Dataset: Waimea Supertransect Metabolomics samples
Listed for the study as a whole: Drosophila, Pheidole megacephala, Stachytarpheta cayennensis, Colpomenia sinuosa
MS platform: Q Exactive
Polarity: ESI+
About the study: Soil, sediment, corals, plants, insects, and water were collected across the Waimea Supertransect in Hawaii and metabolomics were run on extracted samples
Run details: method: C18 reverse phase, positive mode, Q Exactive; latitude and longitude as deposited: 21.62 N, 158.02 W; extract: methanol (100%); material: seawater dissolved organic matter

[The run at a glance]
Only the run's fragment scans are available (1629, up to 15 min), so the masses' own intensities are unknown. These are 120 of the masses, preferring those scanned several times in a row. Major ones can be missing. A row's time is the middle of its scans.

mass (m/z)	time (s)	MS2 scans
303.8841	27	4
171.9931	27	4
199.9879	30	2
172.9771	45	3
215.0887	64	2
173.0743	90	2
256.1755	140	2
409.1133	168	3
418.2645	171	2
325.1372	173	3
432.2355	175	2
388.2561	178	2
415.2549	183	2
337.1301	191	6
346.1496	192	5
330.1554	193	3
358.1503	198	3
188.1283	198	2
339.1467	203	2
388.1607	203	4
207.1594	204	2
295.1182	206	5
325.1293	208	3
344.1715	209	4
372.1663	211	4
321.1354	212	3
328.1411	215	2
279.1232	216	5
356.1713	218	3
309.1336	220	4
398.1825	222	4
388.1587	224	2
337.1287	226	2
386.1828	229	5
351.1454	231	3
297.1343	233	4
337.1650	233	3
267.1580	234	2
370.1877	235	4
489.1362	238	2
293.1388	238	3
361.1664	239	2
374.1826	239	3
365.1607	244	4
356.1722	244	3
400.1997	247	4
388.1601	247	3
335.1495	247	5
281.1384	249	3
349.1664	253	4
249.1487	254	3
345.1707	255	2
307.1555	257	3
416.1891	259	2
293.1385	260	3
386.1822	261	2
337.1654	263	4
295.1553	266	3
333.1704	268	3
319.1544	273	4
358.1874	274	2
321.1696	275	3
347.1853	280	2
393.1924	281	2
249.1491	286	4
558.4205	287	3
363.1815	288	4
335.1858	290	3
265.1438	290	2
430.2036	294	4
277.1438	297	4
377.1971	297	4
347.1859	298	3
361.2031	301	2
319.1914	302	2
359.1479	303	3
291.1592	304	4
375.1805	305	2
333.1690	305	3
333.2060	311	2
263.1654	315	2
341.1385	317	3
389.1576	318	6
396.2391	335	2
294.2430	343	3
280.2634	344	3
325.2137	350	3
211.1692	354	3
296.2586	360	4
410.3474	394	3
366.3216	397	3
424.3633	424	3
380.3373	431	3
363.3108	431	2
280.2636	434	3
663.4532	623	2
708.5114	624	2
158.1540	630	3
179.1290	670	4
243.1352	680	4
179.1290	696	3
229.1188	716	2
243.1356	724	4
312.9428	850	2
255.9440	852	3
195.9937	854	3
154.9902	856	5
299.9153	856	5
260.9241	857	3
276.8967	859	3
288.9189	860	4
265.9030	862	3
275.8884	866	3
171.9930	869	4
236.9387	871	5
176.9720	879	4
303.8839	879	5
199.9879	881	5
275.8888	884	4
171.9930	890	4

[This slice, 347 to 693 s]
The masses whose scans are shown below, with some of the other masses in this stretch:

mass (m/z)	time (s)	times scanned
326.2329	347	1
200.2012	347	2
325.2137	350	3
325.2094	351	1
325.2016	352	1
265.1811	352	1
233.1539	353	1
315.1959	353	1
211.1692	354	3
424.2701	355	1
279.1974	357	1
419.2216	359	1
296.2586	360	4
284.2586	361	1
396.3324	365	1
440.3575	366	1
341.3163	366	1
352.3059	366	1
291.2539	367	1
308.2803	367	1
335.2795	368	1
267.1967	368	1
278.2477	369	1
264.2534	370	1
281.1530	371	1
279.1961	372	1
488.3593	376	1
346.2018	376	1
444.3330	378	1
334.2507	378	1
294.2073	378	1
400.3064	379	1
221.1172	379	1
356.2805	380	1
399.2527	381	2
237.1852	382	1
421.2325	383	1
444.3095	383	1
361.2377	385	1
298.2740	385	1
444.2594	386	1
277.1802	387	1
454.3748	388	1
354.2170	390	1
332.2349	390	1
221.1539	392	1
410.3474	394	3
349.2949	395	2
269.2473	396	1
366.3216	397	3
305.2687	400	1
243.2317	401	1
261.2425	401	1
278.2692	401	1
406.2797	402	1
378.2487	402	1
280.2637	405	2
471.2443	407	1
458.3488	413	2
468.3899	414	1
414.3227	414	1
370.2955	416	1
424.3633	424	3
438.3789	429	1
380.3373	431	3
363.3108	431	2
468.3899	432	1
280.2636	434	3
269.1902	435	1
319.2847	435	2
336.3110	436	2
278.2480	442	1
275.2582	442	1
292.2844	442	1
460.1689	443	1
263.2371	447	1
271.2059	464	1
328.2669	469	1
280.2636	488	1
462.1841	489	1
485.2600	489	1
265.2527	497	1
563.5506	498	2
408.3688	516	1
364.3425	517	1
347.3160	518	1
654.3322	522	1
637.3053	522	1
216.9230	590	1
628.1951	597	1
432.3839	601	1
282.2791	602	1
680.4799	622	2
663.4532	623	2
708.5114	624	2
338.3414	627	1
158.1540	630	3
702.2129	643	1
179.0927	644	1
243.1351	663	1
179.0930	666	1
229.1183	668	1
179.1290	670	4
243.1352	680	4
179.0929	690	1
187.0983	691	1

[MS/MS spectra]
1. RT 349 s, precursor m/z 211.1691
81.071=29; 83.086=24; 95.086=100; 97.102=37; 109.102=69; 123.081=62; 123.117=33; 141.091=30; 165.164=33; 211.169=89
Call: Ion C13H23O2+, likely [M+H]+ of C13H22O2; structure open. Estimated probability 0.99.
Peaks: 211.169 = precursor; 165.164 = C12H21+ (CH2O2 lost); 141.091 = C8H13O2+ (C5H10 lost); 123.117 = C9H15+ (C4H8O2 lost); 123.081 = C8H11O+ (C5H12O lost); 109.102 = C8H13+; 97.102 = C7H13+; 95.086 = C7H11+; 83.086 = C6H11+; 81.071 = C6H9+

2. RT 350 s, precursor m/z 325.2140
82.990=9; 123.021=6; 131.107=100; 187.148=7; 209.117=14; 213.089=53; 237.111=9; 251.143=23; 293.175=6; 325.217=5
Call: Best ion formula, uncertain: C22H29O2+. Estimated probability 0.74.
Peaks: 325.217 = precursor; 251.143 = C18H19O+ (C4H10O lost); 187.148 = C14H19+; 131.107 = C7H15O2+

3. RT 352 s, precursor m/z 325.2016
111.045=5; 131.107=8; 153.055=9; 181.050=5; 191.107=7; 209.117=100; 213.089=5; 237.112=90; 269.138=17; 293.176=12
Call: Ion C18H29O5+, likely [M+H]+ of C18H28O5; structure open. Estimated probability 0.83.
Peaks: 293.176 = C17H25O4+ (CH4O lost); 269.138 = C14H21O5+ (C4H8 lost); 237.112 = C13H17O4+ (C5H12O lost); 209.117 = C12H17O3+; 191.107 = C12H15O2+; 181.050 = C9H9O4+; 153.055 = C8H9O3+; 131.107 = C7H15O2+; 111.045 = C6H7O2+

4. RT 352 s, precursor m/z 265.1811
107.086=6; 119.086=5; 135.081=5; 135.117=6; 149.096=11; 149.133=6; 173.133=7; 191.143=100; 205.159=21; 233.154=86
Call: Ion C16H25O3+, likely [M+H]+ of C16H24O3; structure open. Estimated probability 0.86.
Peaks: 233.154 = C15H21O2+ (CH4O lost); 205.159 = C14H21O+ (C2H4O2 lost); 191.143 = C13H19O+ (C3H6O2 lost); 173.133 = C13H17+ (C3H8O3 lost); 149.133 = C11H17+; 149.096 = C10H13O+; 135.117 = C10H15+; 135.081 = C9H11O+; 119.086 = C9H11+; 107.086 = C8H11+

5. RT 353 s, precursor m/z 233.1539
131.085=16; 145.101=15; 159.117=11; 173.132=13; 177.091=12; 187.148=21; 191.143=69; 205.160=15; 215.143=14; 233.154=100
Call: Ion formula C15H21O2+; adduct and structure open. Estimated probability 1.00.
Peaks: 233.154 = precursor; 215.143 = C15H19O+ (H2O lost); 205.160 = C14H21O+ (CO lost); 191.143 = C13H19O+ (C2H2O lost); 187.148 = C14H19+ (CH2O2 lost); 177.091 = C11H13O2+ (C4H8 lost); 173.132 = C13H17+ (C2H4O2 lost); 159.117 = C12H15+ (C3H6O2 lost); 145.101 = C11H13+ (C4H8O2 lost); 131.085 = C10H11+

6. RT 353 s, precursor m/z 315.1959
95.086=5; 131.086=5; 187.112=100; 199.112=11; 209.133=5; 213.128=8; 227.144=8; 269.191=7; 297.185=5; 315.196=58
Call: [M+H]+ of C20H26O3. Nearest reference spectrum 1,4a-dimethyl-9-oxo-7-propan-2-yl-3,4,10,10a-tetrahydro-2H-phenanthrene-1-carboxylic acid, CC(C)c1ccc2c(c1)C(=O)CC1C(C)(C(=O)O)CCCC21C; the fit is partial, so an isomer is as likely. Belongs to Lipids and lipid-like molecules / Prenol lipids.
Peaks: 315.196 = precursor; 269.191 = C19H25O+ (CH2O2 lost); 227.144 = C16H19O+ (C4H8O2 lost); 213.128 = C15H17O+; 209.133 = C16H17+; 199.112 = C14H15O+; 187.112 = C13H15O+; 131.086 = C10H11+

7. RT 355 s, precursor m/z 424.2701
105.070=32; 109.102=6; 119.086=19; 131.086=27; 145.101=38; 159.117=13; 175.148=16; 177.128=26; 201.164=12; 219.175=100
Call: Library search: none. Formula candidates: C23H38NO6+, score 0.80. Assuming C23H38NO6+: fragments: 219.175 C15H23O+, 201.164 C15H21+, 177.128 C12H17O+, 175.148 C13H19+, 159.117 C12H15+, 145.101 C11H13+, 131.086 C10H11+, 119.086 C9H11+, 109.102 C8H13+, 105.070 C8H9+.

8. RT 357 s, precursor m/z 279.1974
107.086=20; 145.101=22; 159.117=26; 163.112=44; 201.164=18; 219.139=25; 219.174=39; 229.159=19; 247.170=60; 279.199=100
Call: Ion formula C17H27O3+; adduct and structure open. A better scan would help confirm this. Estimated probability 0.92.
Peaks: 279.199 = precursor; 247.170 = C16H23O2+ (CH4O lost); 229.159 = C16H21O+; 219.174 = C15H23O+ (C2H4O2 lost); 219.139 = C14H19O2+ (C3H8O lost); 201.164 = C15H21+ (C2H6O3 lost); 163.112 = C11H15O+; 159.117 = C12H15+; 145.101 = C11H13+; 107.086 = C8H11+

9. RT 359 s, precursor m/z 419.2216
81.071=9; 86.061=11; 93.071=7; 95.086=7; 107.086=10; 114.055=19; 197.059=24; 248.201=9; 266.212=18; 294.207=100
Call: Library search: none. Formula candidates: C19H35N2O6S+, score 0.25. Low-mass fragments fit 114.055 C5H8NO2+, 107.086 C8H11+, 95.086 C7H11+, 93.071 C7H9+, 86.061 C4H8NO+, 81.071 C6H9+.

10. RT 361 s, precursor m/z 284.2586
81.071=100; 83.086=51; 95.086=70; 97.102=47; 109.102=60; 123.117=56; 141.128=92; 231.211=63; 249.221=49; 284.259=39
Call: Ion formula C17H34NO2+; adduct and structure open. Estimated probability 1.00.
Peaks: 284.259 = precursor; 249.221 = C17H29O+ (H2O + NH3 lost); 231.211 = C17H27+ (2 H2O + NH3 lost); 141.128 = C9H17O+; 123.117 = C9H15+; 109.102 = C8H13+; 97.102 = C7H13+; 95.086 = C7H11+; 83.086 = C6H11+; 81.071 = C6H9+

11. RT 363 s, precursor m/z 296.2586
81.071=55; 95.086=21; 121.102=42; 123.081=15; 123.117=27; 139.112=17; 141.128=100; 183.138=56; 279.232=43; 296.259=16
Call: Ion formula C18H34NO2+; adduct and structure open. Estimated probability 1.00.
Peaks: 296.259 = precursor; 279.232 = C18H31O2+ (NH3 lost); 183.138 = C11H19O2+; 141.128 = C9H17O+; 139.112 = C9H15O+; 123.117 = C9H15+; 123.081 = C8H11O+; 121.102 = C9H13+; 95.086 = C7H11+; 81.071 = C6H9+

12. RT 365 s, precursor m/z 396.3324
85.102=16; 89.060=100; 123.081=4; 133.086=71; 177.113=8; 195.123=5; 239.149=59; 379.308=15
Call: Ion C20H46NO6+, likely [M+NH4]+ of C20H42O6; structure open. Estimated probability 0.95. Likely class: Organooxygen compounds.
Chance of each structure for C20H42O6 [M+NH4]+: 2-[2-[2-[2-(2-decoxyethoxy)ethoxy]ethoxy]ethoxy]ethanol, CCCCCCCCCCOCCOCCOCCOCCOCCO 52%; CCCCC(C)CCCCOCCOCCOCCOCCOCCO 6%; CCCCCCC(C)CCOCCOCCOCCOCCOCCO 5%; CC(C)CCCCCCCOCCOCCOCCOCCOCCO 4%; CCCCCC(C)CCCOCCOCCOCCOCCOCCO 4%; other 29%
Peaks: 379.308 = C20H43O6+ (NH3 lost); 239.149 = C10H23O6+; 195.123 = C8H19O5+; 177.113 = C8H17O4+; 133.086 = C6H13O3+; 123.081 = C8H11O+; 89.060 = C4H9O2+; 85.102 = C6H13+

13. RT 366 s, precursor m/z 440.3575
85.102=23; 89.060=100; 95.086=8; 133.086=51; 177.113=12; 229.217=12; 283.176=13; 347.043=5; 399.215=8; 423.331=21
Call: [M+NH4]+ of C22H46O7; a weak lead is CCCCCCCCCCOCCOCCOCCOCCOCCOCCO or something close to it. Estimated probability 0.51. Likely class: Organooxygen compounds.
Chance of each structure for C22H46O7 [M+NH4]+: CCCCCCCCCCOCCOCCOCCOCCOCCOCCO 45%; CC(C)CCCCCCCOCCOCCOCCOCCOCCOCCO 6%; other 49%
Peaks: 283.176 = C12H27O7+; 229.217 = C14H29O2+; 177.113 = C8H17O4+; 133.086 = C6H13O3+; 95.086 = C7H11+; 89.060 = C4H9O2+; 85.102 = C6H13+

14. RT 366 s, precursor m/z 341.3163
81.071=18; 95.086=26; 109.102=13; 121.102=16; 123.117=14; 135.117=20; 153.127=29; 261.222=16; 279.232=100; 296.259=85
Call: Best ion formula, uncertain: C20H41N2O2+. A better scan would help confirm this. Estimated probability 0.59.
Peaks: 296.259 = C18H34NO2+ (C2H7N lost); 153.127 = C10H17O+; 135.117 = C10H15+; 123.117 = C9H15+; 121.102 = C9H13+; 109.102 = C8H13+; 95.086 = C7H11+; 81.071 = C6H9+

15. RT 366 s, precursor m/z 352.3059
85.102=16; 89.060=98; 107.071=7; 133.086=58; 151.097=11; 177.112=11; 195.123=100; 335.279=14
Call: Ion C18H42NO5+, likely [M+NH4]+ of C18H38O5; structure open. Estimated probability 0.98. Likely class: Organooxygen compounds.
Chance of each structure for C18H38O5 [M+NH4]+: 2-[2-[2-(2-decoxyethoxy)ethoxy]ethoxy]ethanol, CCCCCCCCCCOCCOCCOCCOCCO 37%; 2-[2-[2-[2-(8-methylnonoxy)ethoxy]ethoxy]ethoxy]ethanol, CC(C)CCCCCCCOCCOCCOCCOCCO 5%; other 58%
Peaks: 335.279 = C18H39O5+ (NH3 lost); 195.123 = C8H19O5+; 151.097 = C6H15O4+; 107.071 = C4H11O3+; 85.102 = C6H13+

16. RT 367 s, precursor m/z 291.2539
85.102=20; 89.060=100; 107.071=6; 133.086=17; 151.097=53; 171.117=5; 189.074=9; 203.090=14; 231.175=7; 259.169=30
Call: Ion C16H35O4+, likely [M+H]+ of C16H34O4; structure open. Estimated probability 0.92. Likely class: Organooxygen compounds.
Peaks: 151.097 = C6H15O4+; 107.071 = C4H11O3+; 85.102 = C6H13+

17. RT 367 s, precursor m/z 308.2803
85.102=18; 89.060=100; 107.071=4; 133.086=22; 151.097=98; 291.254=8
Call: Comes out with scan 16, and together they fit one molecule, C16H34O4, as [M+H]+ there and [M+NH4]+ here. [M+NH4]+ of C16H34O4; a weak lead is 2-[2-(2-decoxyethoxy)ethoxy]ethanol, CCCCCCCCCCOCCOCCOCCO or something close to it. Estimated probability 0.56. Likely class: Organooxygen compounds.
Peaks: 291.254 = C16H35O4+ (NH3 lost); 151.097 = C6H15O4+; 107.071 = C4H11O3+; 85.102 = C6H13+

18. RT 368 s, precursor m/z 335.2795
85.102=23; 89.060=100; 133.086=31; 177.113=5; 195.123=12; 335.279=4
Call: Elutes with scan 15, and the two masses fit one molecule, C18H38O5, as [M+NH4]+ there and [M+H]+ here. So this ion is probably C18H39O5+.
Peaks: 335.279 = precursor; 195.123 = C8H19O5+; 85.102 = C6H13+

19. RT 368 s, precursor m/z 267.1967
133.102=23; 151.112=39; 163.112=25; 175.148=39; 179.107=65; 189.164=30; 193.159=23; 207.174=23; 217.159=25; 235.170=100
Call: Ion C16H27O3+, likely [M+H]+ of C16H26O3; structure open. Estimated probability 0.96.
Peaks: 235.170 = C15H23O2+ (CH4O lost); 217.159 = C15H21O+; 207.174 = C14H23O+ (C2H4O2 lost); 193.159 = C13H21O+ (C3H6O2 lost); 189.164 = C14H21+ (C2H6O3 lost); 179.107 = C11H15O2+ (C5H12O lost); 175.148 = C13H19+ (C3H8O3 lost); 163.112 = C11H15O+; 151.112 = C10H15O+; 133.102 = C10H13+

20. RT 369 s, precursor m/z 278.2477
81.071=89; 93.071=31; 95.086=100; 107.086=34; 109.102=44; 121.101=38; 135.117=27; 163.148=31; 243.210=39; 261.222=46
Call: Ion formula C18H32NO+; adduct and structure open. Estimated probability 0.96.
Peaks: 261.222 = C18H29O+ (NH3 lost); 163.148 = C12H19+; 135.117 = C10H15+; 121.101 = C9H13+; 109.102 = C8H13+; 107.086 = C8H11+; 95.086 = C7H11+; 93.071 = C7H9+; 81.071 = C6H9+

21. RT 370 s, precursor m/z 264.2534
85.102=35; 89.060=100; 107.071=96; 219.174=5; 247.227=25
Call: Ion C14H34NO3+, likely [M+NH4]+ of C14H30O3; structure open. Estimated probability 0.98. Likely class: Organooxygen compounds.
Chance of each structure for C14H30O3 [M+NH4]+: 2-(2-decoxyethoxy)ethanol, CCCCCCCCCCOCCOCCO 30%; 2-[2-(8-methylnonoxy)ethoxy]ethanol, CC(C)CCCCCCCOCCOCCO 7%; other 63%
Peaks: 247.227 = C14H31O3+ (NH3 lost); 107.071 = C4H11O3+; 85.102 = C6H13+

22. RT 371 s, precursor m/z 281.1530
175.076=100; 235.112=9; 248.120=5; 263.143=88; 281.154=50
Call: Ion C19H21O2+, likely [M+H]+ of C19H20O2; structure open. Estimated probability 0.82.
Peaks: 281.154 = precursor; 263.143 = C19H19O+ (H2O lost); 235.112 = C17H15O+ (C2H6O lost); 175.076 = C11H11O2+

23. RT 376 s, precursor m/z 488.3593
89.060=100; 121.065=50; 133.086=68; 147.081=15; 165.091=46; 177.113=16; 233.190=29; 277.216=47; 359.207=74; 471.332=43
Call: [M+NH4]+ of C26H46O7, probably CC(C)(C)CC(C)(C)c1ccc(OCCOCCOCCOCCOCCOCCO)cc1. Estimated probability 0.76. Likely class: Benzene and substituted derivatives.
Chance of each structure for C26H46O7 [M+NH4]+: CC(C)(C)CC(C)(C)c1ccc(OCCOCCOCCOCCOCCOCCO)cc1 76%; other 24%
Peaks: 471.332 = C26H47O7+ (NH3 lost); 359.207 = C18H31O7+ (piece *c1ccc(OCCOCCOCCOCCOCCOCCO)cc1); 233.190 = C16H25O+ (piece *CCOc1ccc(C(C)(C)CC(C)(C)C)cc1); 165.091 = C10H13O2+; 147.081 = C10H11O+; 121.065 = C8H9O+

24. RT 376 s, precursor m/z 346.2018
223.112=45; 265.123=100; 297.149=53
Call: Best ion formula, uncertain: C20H28NO4+. Estimated probability 0.90.
Peaks: 297.149 = C19H21O3+; 265.123 = C18H17O2+

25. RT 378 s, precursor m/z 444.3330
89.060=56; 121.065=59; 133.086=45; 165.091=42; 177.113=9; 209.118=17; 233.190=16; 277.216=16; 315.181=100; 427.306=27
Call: [M+NH4]+ of C24H42O6, probably CC(C)(C)CC(C)(C)c1ccc(OCCOCCOCCOCCOCCO)cc1. Estimated probability 0.76. Likely class: Benzene and substituted derivatives.
Chance of each structure for C24H42O6 [M+NH4]+: CC(C)(C)CC(C)(C)c1ccc(OCCOCCOCCOCCOCCO)cc1 76%; other 24%
Peaks: 427.306 = C24H43O6+ (NH3 lost); 315.181 = C16H27O6+ (piece *c1ccc(OCCOCCOCCOCCOCCO)cc1); 233.190 = C16H25O+ (piece *CCOc1ccc(C(C)(C)CC(C)(C)C)cc1); 209.118 = C12H17O3+; 165.091 = C10H13O2+; 121.065 = C8H9O+

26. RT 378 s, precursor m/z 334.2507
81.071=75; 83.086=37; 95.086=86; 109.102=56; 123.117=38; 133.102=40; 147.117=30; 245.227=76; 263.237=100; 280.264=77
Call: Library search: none. No confident formula. Low-mass fragments fit 147.117 C11H15+, 133.102 C10H13+, 123.117 C9H15+, 109.102 C8H13+, 95.086 C7H11+, 83.086 C6H11+, 81.071 C6H9+.

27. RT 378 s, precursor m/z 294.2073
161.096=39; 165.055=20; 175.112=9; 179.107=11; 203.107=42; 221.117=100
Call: Ion formula C17H28NO3+; adduct and structure open. Estimated probability 1.00. Likely class: Benzene and substituted derivatives.
Peaks: 221.117 = C13H17O3+ (C4H11N lost); 179.107 = C11H15O2+; 175.112 = C12H15O+; 165.055 = C9H9O3+; 161.096 = C11H13O+

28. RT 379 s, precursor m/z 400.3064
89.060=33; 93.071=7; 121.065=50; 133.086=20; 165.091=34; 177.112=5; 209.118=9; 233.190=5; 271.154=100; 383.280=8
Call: [M+NH4]+ of C22H38O5, probably Triton X-45(n=4), CC(C)(C)CC(C)(C)c1ccc(OCCOCCOCCOCCO)cc1. Estimated probability 0.79. Likely class: Benzene and substituted derivatives.
Chance of each structure for C22H38O5 [M+NH4]+: Triton X-45(n=4), CC(C)(C)CC(C)(C)c1ccc(OCCOCCOCCOCCO)cc1 79%; other 21%
Peaks: 383.280 = C22H39O5+ (NH3 lost); 271.154 = C14H23O5+ (piece *c1ccc(OCCOCCOCCOCCO)cc1); 209.118 = C12H17O3+; 165.091 = C10H13O2+; 121.065 = C8H9O+; 93.071 = C7H9+

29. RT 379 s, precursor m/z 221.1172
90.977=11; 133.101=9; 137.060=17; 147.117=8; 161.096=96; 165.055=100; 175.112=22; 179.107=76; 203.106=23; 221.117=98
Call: Ion formula C13H17O3+; adduct and structure open. Estimated probability 1.00.
Peaks: 221.117 = precursor; 203.106 = C13H15O2+ (H2O lost); 179.107 = C11H15O2+ (C2H2O lost); 175.112 = C12H15O+ (CH2O2 lost); 165.055 = C9H9O3+ (C4H8 lost); 161.096 = C11H13O+ (C2H4O2 lost); 147.117 = C11H15+ (C2H2O3 lost); 137.060 = C8H9O2+ (C5H8O lost); 133.101 = C10H13+ (C3H4O3 lost)

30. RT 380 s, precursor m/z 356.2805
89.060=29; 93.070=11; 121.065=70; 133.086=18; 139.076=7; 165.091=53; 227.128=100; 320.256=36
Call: Tentatively CC(C)(C)CC(C)(C)c1ccc(OCCOCCOCCO)cc1 (C20H34O4, [M+NH4]+). Estimated probability 0.62.
Chance of each structure for C20H34O4 [M+NH4]+: CC(C)(C)CC(C)(C)c1ccc(OCCOCCOCCO)cc1 62%; CCCCCC(C)(C)c1ccc(OCCOCCOCCO)cc1 6%; other 32%
Peaks: 227.128 = C12H19O4+; 165.091 = C10H13O2+; 139.076 = C8H11O2+; 121.065 = C8H9O+; 93.070 = C7H9+

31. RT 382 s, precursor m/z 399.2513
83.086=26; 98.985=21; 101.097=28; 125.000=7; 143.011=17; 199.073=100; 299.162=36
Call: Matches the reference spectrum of Tri(butoxyethyl)phosphate. Formula C18H39O7P, ion [M+H]+, structure CCCCOCCOP(=O)(OCCOCCCC)OCCOCCCC. (Organic acids and derivatives / Organic phosphoric acids and derivatives).
Peaks: 299.162 = C12H28O6P+ (piece *OP(=O)(OCCOCCCC)OCCOCCCC); 199.073 = C6H16O5P+; 143.011 = C2H8O5P+; 125.000 = C2H6O4P+; 101.097 = C6H13O+ (piece *CCOCCCC); 98.985 = H4O4P+; 83.086 = C6H11+

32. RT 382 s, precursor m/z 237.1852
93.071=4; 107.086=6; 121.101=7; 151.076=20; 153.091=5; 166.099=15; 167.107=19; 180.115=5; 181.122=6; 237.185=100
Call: Ion C15H25O2+, likely [M+H]+ of C15H24O2; structure open. Estimated probability 0.96.
Peaks: 237.185 = precursor; 180.115 = C11H16O2+•; 167.107 = C10H15O2+ (C5H10 lost); 166.099 = C10H14O2+•; 153.091 = C9H13O2+ (C6H12 lost); 151.076 = C9H11O2+ (C6H14 lost); 121.101 = C9H13+; 107.086 = C8H11+; 93.071 = C7H9+

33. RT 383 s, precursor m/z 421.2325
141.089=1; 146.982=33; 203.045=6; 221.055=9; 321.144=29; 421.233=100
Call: Elutes with scan 28, and the two masses fit one molecule, C22H38O5, as [M+NH4]+ there and [M+K]+ here. Going by this scan only: Ion C18H39NaO7P+, likely [M+Na]+ of C18H39O7P; structure open. Estimated probability 1.00. Likely class: Organic phosphoric acids and derivatives.
Chance of each structure for C18H39O7P [M+Na]+: Tri(butoxyethyl)phosphate, CCCCOCCOP(=O)(OCCOCCCC)OCCOCCCC 17%; other 83%
Peaks: 421.233 = precursor; 321.144 = C12H27NaO6P+; 221.055 = C6H15NaO5P+; 203.045 = C6H13NaO4P+; 146.982 = C2H5NaO4P+; 141.089 = C6H14NaO2+

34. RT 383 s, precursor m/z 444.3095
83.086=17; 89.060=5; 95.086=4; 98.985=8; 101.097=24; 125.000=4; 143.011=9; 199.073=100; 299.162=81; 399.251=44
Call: Ion C20H47NO7P+, likely [M+NH4]+ of C20H43O7P; structure open. Estimated probability 0.84.
Chance of each structure for C20H43O7P [M+NH4]+: CCCCCCOCCOP(=O)(OCCOCCCC)OCCOCCCC (in silico) 10%; other 90%
Peaks: 399.251 = C18H40O7P+ (C2H7N lost); 299.162 = C12H28O6P+; 199.073 = C6H16O5P+; 143.011 = C2H8O5P+; 125.000 = C2H6O4P+; 101.097 = C6H13O+; 98.985 = H4O4P+; 95.086 = C7H11+; 89.060 = C4H9O2+; 83.086 = C6H11+

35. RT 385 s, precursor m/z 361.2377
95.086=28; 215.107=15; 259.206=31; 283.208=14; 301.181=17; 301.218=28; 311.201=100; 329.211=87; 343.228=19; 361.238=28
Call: Ion formula C22H33O4+; adduct and structure open. Estimated probability 0.99.
Peaks: 361.238 = precursor; 343.228 = C22H31O3+ (H2O lost); 329.211 = C21H29O3+ (CH4O lost); 311.201 = C21H27O2+; 301.218 = C20H29O2+ (C2H4O2 lost); 301.181 = C19H25O3+ (C3H8O lost); 283.208 = C20H27O+ (C2H6O3 lost); 259.206 = C18H27O+; 215.107 = C14H15O2+; 95.086 = C7H11+

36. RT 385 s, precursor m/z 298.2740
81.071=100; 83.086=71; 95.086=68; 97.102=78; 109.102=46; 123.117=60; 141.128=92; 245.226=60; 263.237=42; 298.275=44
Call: Ion formula C18H36NO2+; adduct and structure open. Estimated probability 1.00. Likely class: Fatty Acyls.
Peaks: 298.275 = precursor; 263.237 = C18H31O+ (H2O + NH3 lost); 245.226 = C18H29+ (2 H2O + NH3 lost); 141.128 = C9H17O+; 123.117 = C9H15+; 109.102 = C8H13+; 97.102 = C7H13+; 95.086 = C7H11+; 83.086 = C6H11+; 81.071 = C6H9+

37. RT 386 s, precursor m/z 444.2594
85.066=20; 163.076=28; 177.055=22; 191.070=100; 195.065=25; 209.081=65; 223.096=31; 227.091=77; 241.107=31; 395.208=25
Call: Ion C22H38NO8+, likely [M+NH4]+ of C22H34O8; structure open. Estimated probability 0.81.
Peaks: 395.208 = C21H31O7+; 241.107 = C12H17O5+; 227.091 = C11H15O5+; 223.096 = C12H15O4+; 209.081 = C11H13O4+; 195.065 = C10H11O4+; 191.070 = C11H11O3+; 177.055 = C10H9O3+; 163.076 = C10H11O2+; 85.066 = C5H9O+

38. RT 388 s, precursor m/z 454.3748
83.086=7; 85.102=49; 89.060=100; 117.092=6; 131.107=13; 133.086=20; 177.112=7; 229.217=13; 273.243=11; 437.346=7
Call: [M+NH4]+ of C23H48O7; a weak lead is CCCCCCCCCCCOCCOCCOCCOCCOCCOCCO or something close to it. Estimated probability 0.51. Likely class: Organooxygen compounds.
Peaks: 229.217 = C14H29O2+; 177.112 = C8H17O4+; 133.086 = C6H13O3+; 131.107 = C7H15O2+; 117.092 = C6H13O2+; 89.060 = C4H9O2+; 85.102 = C6H13+; 83.086 = C6H11+

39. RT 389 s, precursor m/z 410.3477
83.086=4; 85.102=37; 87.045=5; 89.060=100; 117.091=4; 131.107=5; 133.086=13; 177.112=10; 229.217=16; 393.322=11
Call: [M+NH4]+ of C21H44O6; a weak lead is 2-[2-[2-[2-(2-undecoxyethoxy)ethoxy]ethoxy]ethoxy]ethanol, CCCCCCCCCCCOCCOCCOCCOCCOCCO or something close to it. Estimated probability 0.51. Likely class: Organooxygen compounds.
Peaks: 393.322 = C21H45O6+ (NH3 lost); 131.107 = C7H15O2+; 117.091 = C6H13O2+; 87.045 = C4H7O2+; 85.102 = C6H13+; 83.086 = C6H11+

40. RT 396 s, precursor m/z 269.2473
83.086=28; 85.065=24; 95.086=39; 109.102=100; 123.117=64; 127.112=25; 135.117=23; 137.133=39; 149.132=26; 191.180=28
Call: Ion C17H33O2+, likely [M+H]+ of C17H32O2; structure open. Estimated probability 0.83.
Peaks: 191.180 = C14H23+; 137.133 = C10H17+; 135.117 = C10H15+; 127.112 = C8H15O+; 123.117 = C9H15+; 109.102 = C8H13+; 95.086 = C7H11+; 85.065 = C5H9O+; 83.086 = C6H11+

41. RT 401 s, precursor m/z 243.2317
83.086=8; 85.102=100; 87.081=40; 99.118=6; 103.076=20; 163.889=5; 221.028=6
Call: Ion formula C15H31O2+; adduct and structure open. Estimated probability 1.00.
Peaks: 103.076 = C5H11O2+; 99.118 = C7H15+; 87.081 = C5H11O+; 85.102 = C6H13+; 83.086 = C6H11+

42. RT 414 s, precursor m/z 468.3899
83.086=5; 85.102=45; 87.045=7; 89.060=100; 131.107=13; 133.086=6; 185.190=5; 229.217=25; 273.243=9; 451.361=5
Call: Ion C24H54NO7+, likely [M+NH4]+ of C24H50O7; structure open. Estimated probability 0.99. Likely class: Organooxygen compounds.
Peaks: 229.217 = C14H29O2+; 185.190 = C12H25O+; 131.107 = C7H15O2+; 87.045 = C4H7O2+; 85.102 = C6H13+; 83.086 = C6H11+

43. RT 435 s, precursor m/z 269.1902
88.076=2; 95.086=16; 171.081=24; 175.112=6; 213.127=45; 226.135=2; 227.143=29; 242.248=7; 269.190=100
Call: Ion formula C19H25O+; adduct and structure open. Estimated probability 1.00.
Peaks: 269.190 = precursor; 227.143 = C16H19O+ (C3H6 lost); 213.127 = C15H17O+ (C4H8 lost); 175.112 = C12H15O+ (C7H10 lost); 171.081 = C12H11O+ (C7H14 lost); 95.086 = C7H11+

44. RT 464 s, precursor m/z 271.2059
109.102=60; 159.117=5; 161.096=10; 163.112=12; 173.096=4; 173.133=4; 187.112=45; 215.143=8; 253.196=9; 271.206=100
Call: Ion formula C19H27O+; adduct and structure open. Estimated probability 1.00.
Peaks: 271.206 = precursor; 253.196 = C19H25+ (H2O lost); 215.143 = C15H19O+ (C4H8 lost); 187.112 = C13H15O+ (C6H12 lost); 173.133 = C13H17+ (C6H10O lost); 173.096 = C12H13O+ (C7H14 lost); 163.112 = C11H15O+; 161.096 = C11H13O+; 159.117 = C12H15+; 109.102 = C8H13+

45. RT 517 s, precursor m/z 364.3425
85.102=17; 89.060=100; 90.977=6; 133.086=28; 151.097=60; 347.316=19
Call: [M+NH4]+ of C20H42O4; a weak lead is 2-[2-(2-tetradecoxyethoxy)ethoxy]ethanol, CCCCCCCCCCCCCCOCCOCCOCCO or something close to it. Estimated probability 0.61. Likely class: Organooxygen compounds.
Peaks: 347.316 = C20H43O4+ (NH3 lost); 151.097 = C6H15O4+; 85.102 = C6H13+

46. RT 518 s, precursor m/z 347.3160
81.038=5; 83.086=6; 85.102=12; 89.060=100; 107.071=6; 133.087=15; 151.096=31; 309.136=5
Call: Appears at about the same time as scan 45, and together they fit one molecule, C20H42O4, as [M+NH4]+ there and [M+H]+ here. So this ion is probably C20H43O4+.
Peaks: 151.096 = C6H15O4+; 107.071 = C4H11O3+; 85.102 = C6H13+; 83.086 = C6H11+

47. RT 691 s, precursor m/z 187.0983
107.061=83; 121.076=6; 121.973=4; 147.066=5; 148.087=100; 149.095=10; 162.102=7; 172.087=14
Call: Best ion formula, uncertain: C10H11N4+. Estimated probability 0.67.
Peaks: 148.087 = C8H10N3+ (C2HN lost); 147.066 = C7H7N4+ (C3H4 lost); 121.076 = C7H9N2+ (C3H2N2 lost); 107.061 = C6H7N2+ (C4H4N2 lost)

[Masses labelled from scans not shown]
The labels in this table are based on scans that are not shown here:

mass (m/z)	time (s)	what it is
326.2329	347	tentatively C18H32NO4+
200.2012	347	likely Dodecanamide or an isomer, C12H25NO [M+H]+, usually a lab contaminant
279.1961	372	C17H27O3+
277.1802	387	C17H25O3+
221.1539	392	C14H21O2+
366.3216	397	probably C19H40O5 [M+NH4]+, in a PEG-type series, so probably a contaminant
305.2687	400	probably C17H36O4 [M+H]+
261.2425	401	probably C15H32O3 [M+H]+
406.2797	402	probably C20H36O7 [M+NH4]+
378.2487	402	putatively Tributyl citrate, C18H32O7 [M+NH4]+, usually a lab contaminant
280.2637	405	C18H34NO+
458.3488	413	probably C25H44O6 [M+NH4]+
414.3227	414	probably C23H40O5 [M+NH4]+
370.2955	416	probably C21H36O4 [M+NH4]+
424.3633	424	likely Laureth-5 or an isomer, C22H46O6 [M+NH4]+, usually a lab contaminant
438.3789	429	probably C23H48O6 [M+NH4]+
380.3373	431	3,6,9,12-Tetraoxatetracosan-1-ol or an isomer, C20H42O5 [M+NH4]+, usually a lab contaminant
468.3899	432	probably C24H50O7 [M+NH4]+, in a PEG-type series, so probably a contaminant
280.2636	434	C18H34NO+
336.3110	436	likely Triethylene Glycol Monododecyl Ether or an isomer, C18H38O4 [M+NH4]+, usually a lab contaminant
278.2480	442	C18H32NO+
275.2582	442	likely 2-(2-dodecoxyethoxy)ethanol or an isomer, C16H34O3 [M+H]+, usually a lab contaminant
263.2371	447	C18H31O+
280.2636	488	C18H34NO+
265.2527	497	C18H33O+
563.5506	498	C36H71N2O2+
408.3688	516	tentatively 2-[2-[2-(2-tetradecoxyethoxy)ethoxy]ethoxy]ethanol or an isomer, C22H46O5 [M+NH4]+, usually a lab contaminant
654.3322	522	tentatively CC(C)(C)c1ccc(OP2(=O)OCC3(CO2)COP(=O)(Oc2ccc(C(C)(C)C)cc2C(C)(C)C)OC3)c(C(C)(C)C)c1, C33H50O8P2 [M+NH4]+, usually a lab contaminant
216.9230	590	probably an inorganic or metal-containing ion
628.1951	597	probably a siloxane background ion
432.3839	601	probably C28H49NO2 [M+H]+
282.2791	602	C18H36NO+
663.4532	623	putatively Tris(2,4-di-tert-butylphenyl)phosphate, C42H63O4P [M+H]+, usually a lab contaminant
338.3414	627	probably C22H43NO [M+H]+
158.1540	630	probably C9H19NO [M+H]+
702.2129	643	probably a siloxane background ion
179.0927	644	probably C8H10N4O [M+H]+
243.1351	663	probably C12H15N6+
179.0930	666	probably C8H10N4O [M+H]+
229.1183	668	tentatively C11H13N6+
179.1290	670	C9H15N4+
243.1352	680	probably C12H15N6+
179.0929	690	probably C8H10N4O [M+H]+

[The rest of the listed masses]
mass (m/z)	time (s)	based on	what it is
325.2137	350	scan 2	tentatively C22H29O2+
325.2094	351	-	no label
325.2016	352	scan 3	probably C18H28O5 [M+H]+
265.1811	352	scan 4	probably C16H24O3 [M+H]+
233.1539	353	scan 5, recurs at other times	C15H21O2+ (perhaps background, or a peak's tail)
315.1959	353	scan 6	tentatively 1,4a-dimethyl-9-oxo-7-propan-2-yl-3,4,10,10a-tetrahydro-2H-phenanthrene-1-carboxylic acid or an isomer, C20H26O3 [M+H]+
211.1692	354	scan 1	probably C13H22O2 [M+H]+
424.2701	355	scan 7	no label
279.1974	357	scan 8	probably C17H27O3+
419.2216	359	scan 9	no label
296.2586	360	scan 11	C18H34NO2+
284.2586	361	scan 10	C17H34NO2+
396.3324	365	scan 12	probably C20H42O6 [M+NH4]+, in a PEG-type series, so probably a contaminant
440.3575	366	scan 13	tentatively CCCCCCCCCCOCCOCCOCCOCCOCCOCCO or an isomer, C22H46O7 [M+NH4]+, usually a lab contaminant
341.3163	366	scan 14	tentatively C20H41N2O2+
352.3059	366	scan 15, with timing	probably [M+NH4]+ of the molecule that gives 335.2795 (C18H38O5)
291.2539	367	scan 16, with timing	probably [M+H]+ of the molecule that gives 308.2803 (tentatively 2-[2-(2-decoxyethoxy)ethoxy]ethanol or an isomer), usually a lab contaminant
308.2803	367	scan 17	tentatively 2-[2-(2-decoxyethoxy)ethoxy]ethanol or an isomer, C16H34O4 [M+NH4]+, usually a lab contaminant
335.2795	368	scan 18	probably C18H38O5 [M+H]+
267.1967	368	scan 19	probably C16H26O3 [M+H]+
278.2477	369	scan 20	C18H32NO+
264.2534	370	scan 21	probably C14H30O3 [M+NH4]+, in a PEG-type series, so probably a contaminant
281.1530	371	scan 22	probably C19H20O2 [M+H]+
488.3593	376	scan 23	likely CC(C)(C)CC(C)(C)c1ccc(OCCOCCOCCOCCOCCOCCO)cc1, C26H46O7 [M+NH4]+, usually a lab contaminant
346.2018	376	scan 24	tentatively C20H28NO4+
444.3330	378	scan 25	likely CC(C)(C)CC(C)(C)c1ccc(OCCOCCOCCOCCOCCO)cc1, C24H42O6 [M+NH4]+, usually a lab contaminant
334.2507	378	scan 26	no label
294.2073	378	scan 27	C17H28NO3+
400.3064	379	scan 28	likely Triton X-45(n=4), C22H38O5 [M+NH4]+, usually a lab contaminant
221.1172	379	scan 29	C13H17O3+
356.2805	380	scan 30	tentatively CC(C)(C)CC(C)(C)c1ccc(OCCOCCOCCO)cc1, C20H34O4 [M+NH4]+, usually a lab contaminant
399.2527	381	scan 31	putatively Tri(butoxyethyl)phosphate, C18H39O7P [M+H]+, usually a lab contaminant
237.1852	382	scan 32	probably C15H24O2 [M+H]+
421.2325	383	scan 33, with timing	probably [M+Na]+ of the molecule that gives 399.2527 (putatively Tri(butoxyethyl)phosphate), usually a lab contaminant
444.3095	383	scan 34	probably C20H43O7P [M+NH4]+
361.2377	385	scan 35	C22H33O4+
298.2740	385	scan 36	C18H36NO2+
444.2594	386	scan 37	probably C22H34O8 [M+NH4]+
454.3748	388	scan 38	tentatively CCCCCCCCCCCOCCOCCOCCOCCOCCOCCO or an isomer, C23H48O7 [M+NH4]+, usually a lab contaminant
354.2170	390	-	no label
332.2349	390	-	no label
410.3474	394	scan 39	tentatively 2-[2-[2-[2-(2-undecoxyethoxy)ethoxy]ethoxy]ethoxy]ethanol or an isomer, C21H44O6 [M+NH4]+, usually a lab contaminant
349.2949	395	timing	probably [M+H]+ of the molecule that gives 366.3216 (C19H40O5), in a PEG-type series, so probably a contaminant
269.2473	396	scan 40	probably C17H32O2 [M+H]+
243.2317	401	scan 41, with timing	probably [M+H-H2O]+ of the molecule that gives 261.2425 (C15H32O3)
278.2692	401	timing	probably [M+NH4]+ of the molecule that gives 261.2425 (C15H32O3)
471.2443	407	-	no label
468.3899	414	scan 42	probably C24H50O7 [M+NH4]+, in a PEG-type series, so probably a contaminant
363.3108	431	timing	probably [M+H]+ of the molecule that gives 380.3373 (3,6,9,12-Tetraoxatetracosan-1-ol or an isomer), usually a lab contaminant
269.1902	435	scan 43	C19H25O+
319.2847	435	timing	probably [M+H]+ of the molecule that gives 336.3110 (likely Triethylene Glycol Monododecyl Ether or an isomer), usually a lab contaminant
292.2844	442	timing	probably [M+NH4]+ of the molecule that gives 275.2582 (likely 2-(2-dodecoxyethoxy)ethanol or an isomer), usually a lab contaminant
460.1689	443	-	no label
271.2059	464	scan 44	C19H27O+
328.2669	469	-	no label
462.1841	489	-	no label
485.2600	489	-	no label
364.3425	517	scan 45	tentatively 2-[2-(2-tetradecoxyethoxy)ethoxy]ethanol or an isomer, C20H42O4 [M+NH4]+, usually a lab contaminant
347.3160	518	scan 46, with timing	probably [M+H]+ of the molecule that gives 364.3425 (tentatively 2-[2-(2-tetradecoxyethoxy)ethoxy]ethanol or an isomer), usually a lab contaminant
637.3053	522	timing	probably [M+H]+ of the molecule that gives 654.3322 (C33H50O8P2), usually a lab contaminant
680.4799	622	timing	probably [M+NH4]+ of the molecule that gives 663.4532 (putatively Tris(2,4-di-tert-butylphenyl)phosphate), usually a lab contaminant
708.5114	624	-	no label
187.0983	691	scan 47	tentatively C10H11N4+

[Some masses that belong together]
- At 367 s, 2 masses probably come from one molecule, tentatively 2-[2-(2-decoxyethoxy)ethoxy]ethanol or an isomer (C16H34O4), usually a lab contaminant: 308.2803 [M+NH4]+ and 291.2539 [M+H]+.
- At 368 s, 2 masses probably come from one molecule, C18H38O5: 335.2795 [M+H]+ and 352.3059 [M+NH4]+.
- At 381 s, 2 masses probably come from one molecule, putatively Tri(butoxyethyl)phosphate (C18H39O7P), usually a lab contaminant: 399.2527 [M+H]+ and 421.2325 [M+Na]+.
- At 397 s, 2 masses probably come from one molecule, C19H40O5, in a PEG-type series, so probably a contaminant: 366.3216 [M+NH4]+ and 349.2949 [M+H]+.
- At 401 s, 3 masses probably come from one molecule, C15H32O3: 261.2425 [M+H]+, 278.2692 [M+NH4]+ and 243.2317 [M+H-H2O]+.
- At 431 s, 2 masses probably come from one molecule, 3,6,9,12-Tetraoxatetracosan-1-ol or an isomer (C20H42O5), usually a lab contaminant: 380.3373 [M+NH4]+ and 363.3108 [M+H]+.
- At 436 s, 2 masses probably come from one molecule, likely Triethylene Glycol Monododecyl Ether or an isomer (C18H38O4), usually a lab contaminant: 336.3110 [M+NH4]+ and 319.2847 [M+H]+.
- At 442 s, 2 masses probably come from one molecule, likely 2-(2-dodecoxyethoxy)ethanol or an isomer (C16H34O3), usually a lab contaminant: 275.2582 [M+H]+ and 292.2844 [M+NH4]+.
- At 517 s, 2 masses probably come from one molecule, tentatively 2-[2-(2-tetradecoxyethoxy)ethoxy]ethanol or an isomer (C20H42O4), usually a lab contaminant: 364.3425 [M+NH4]+ and 347.3160 [M+H]+.
- At 522 s, 2 masses probably come from one molecule, tentatively CC(C)(C)c1ccc(OP2(=O)OCC3(CO2)COP(=O)(Oc2ccc(C(C)(C)C)cc2C(C)(C)C)OC3)c(C(C)(C)C)c1 (C33H50O8P2), usually a lab contaminant: 654.3322 [M+NH4]+ and 637.3053 [M+H]+.
- At 623 s, 2 masses probably come from one molecule, putatively Tris(2,4-di-tert-butylphenyl)phosphate (C42H63O4P), usually a lab contaminant: 663.4532 [M+H]+ and 680.4799 [M+NH4]+.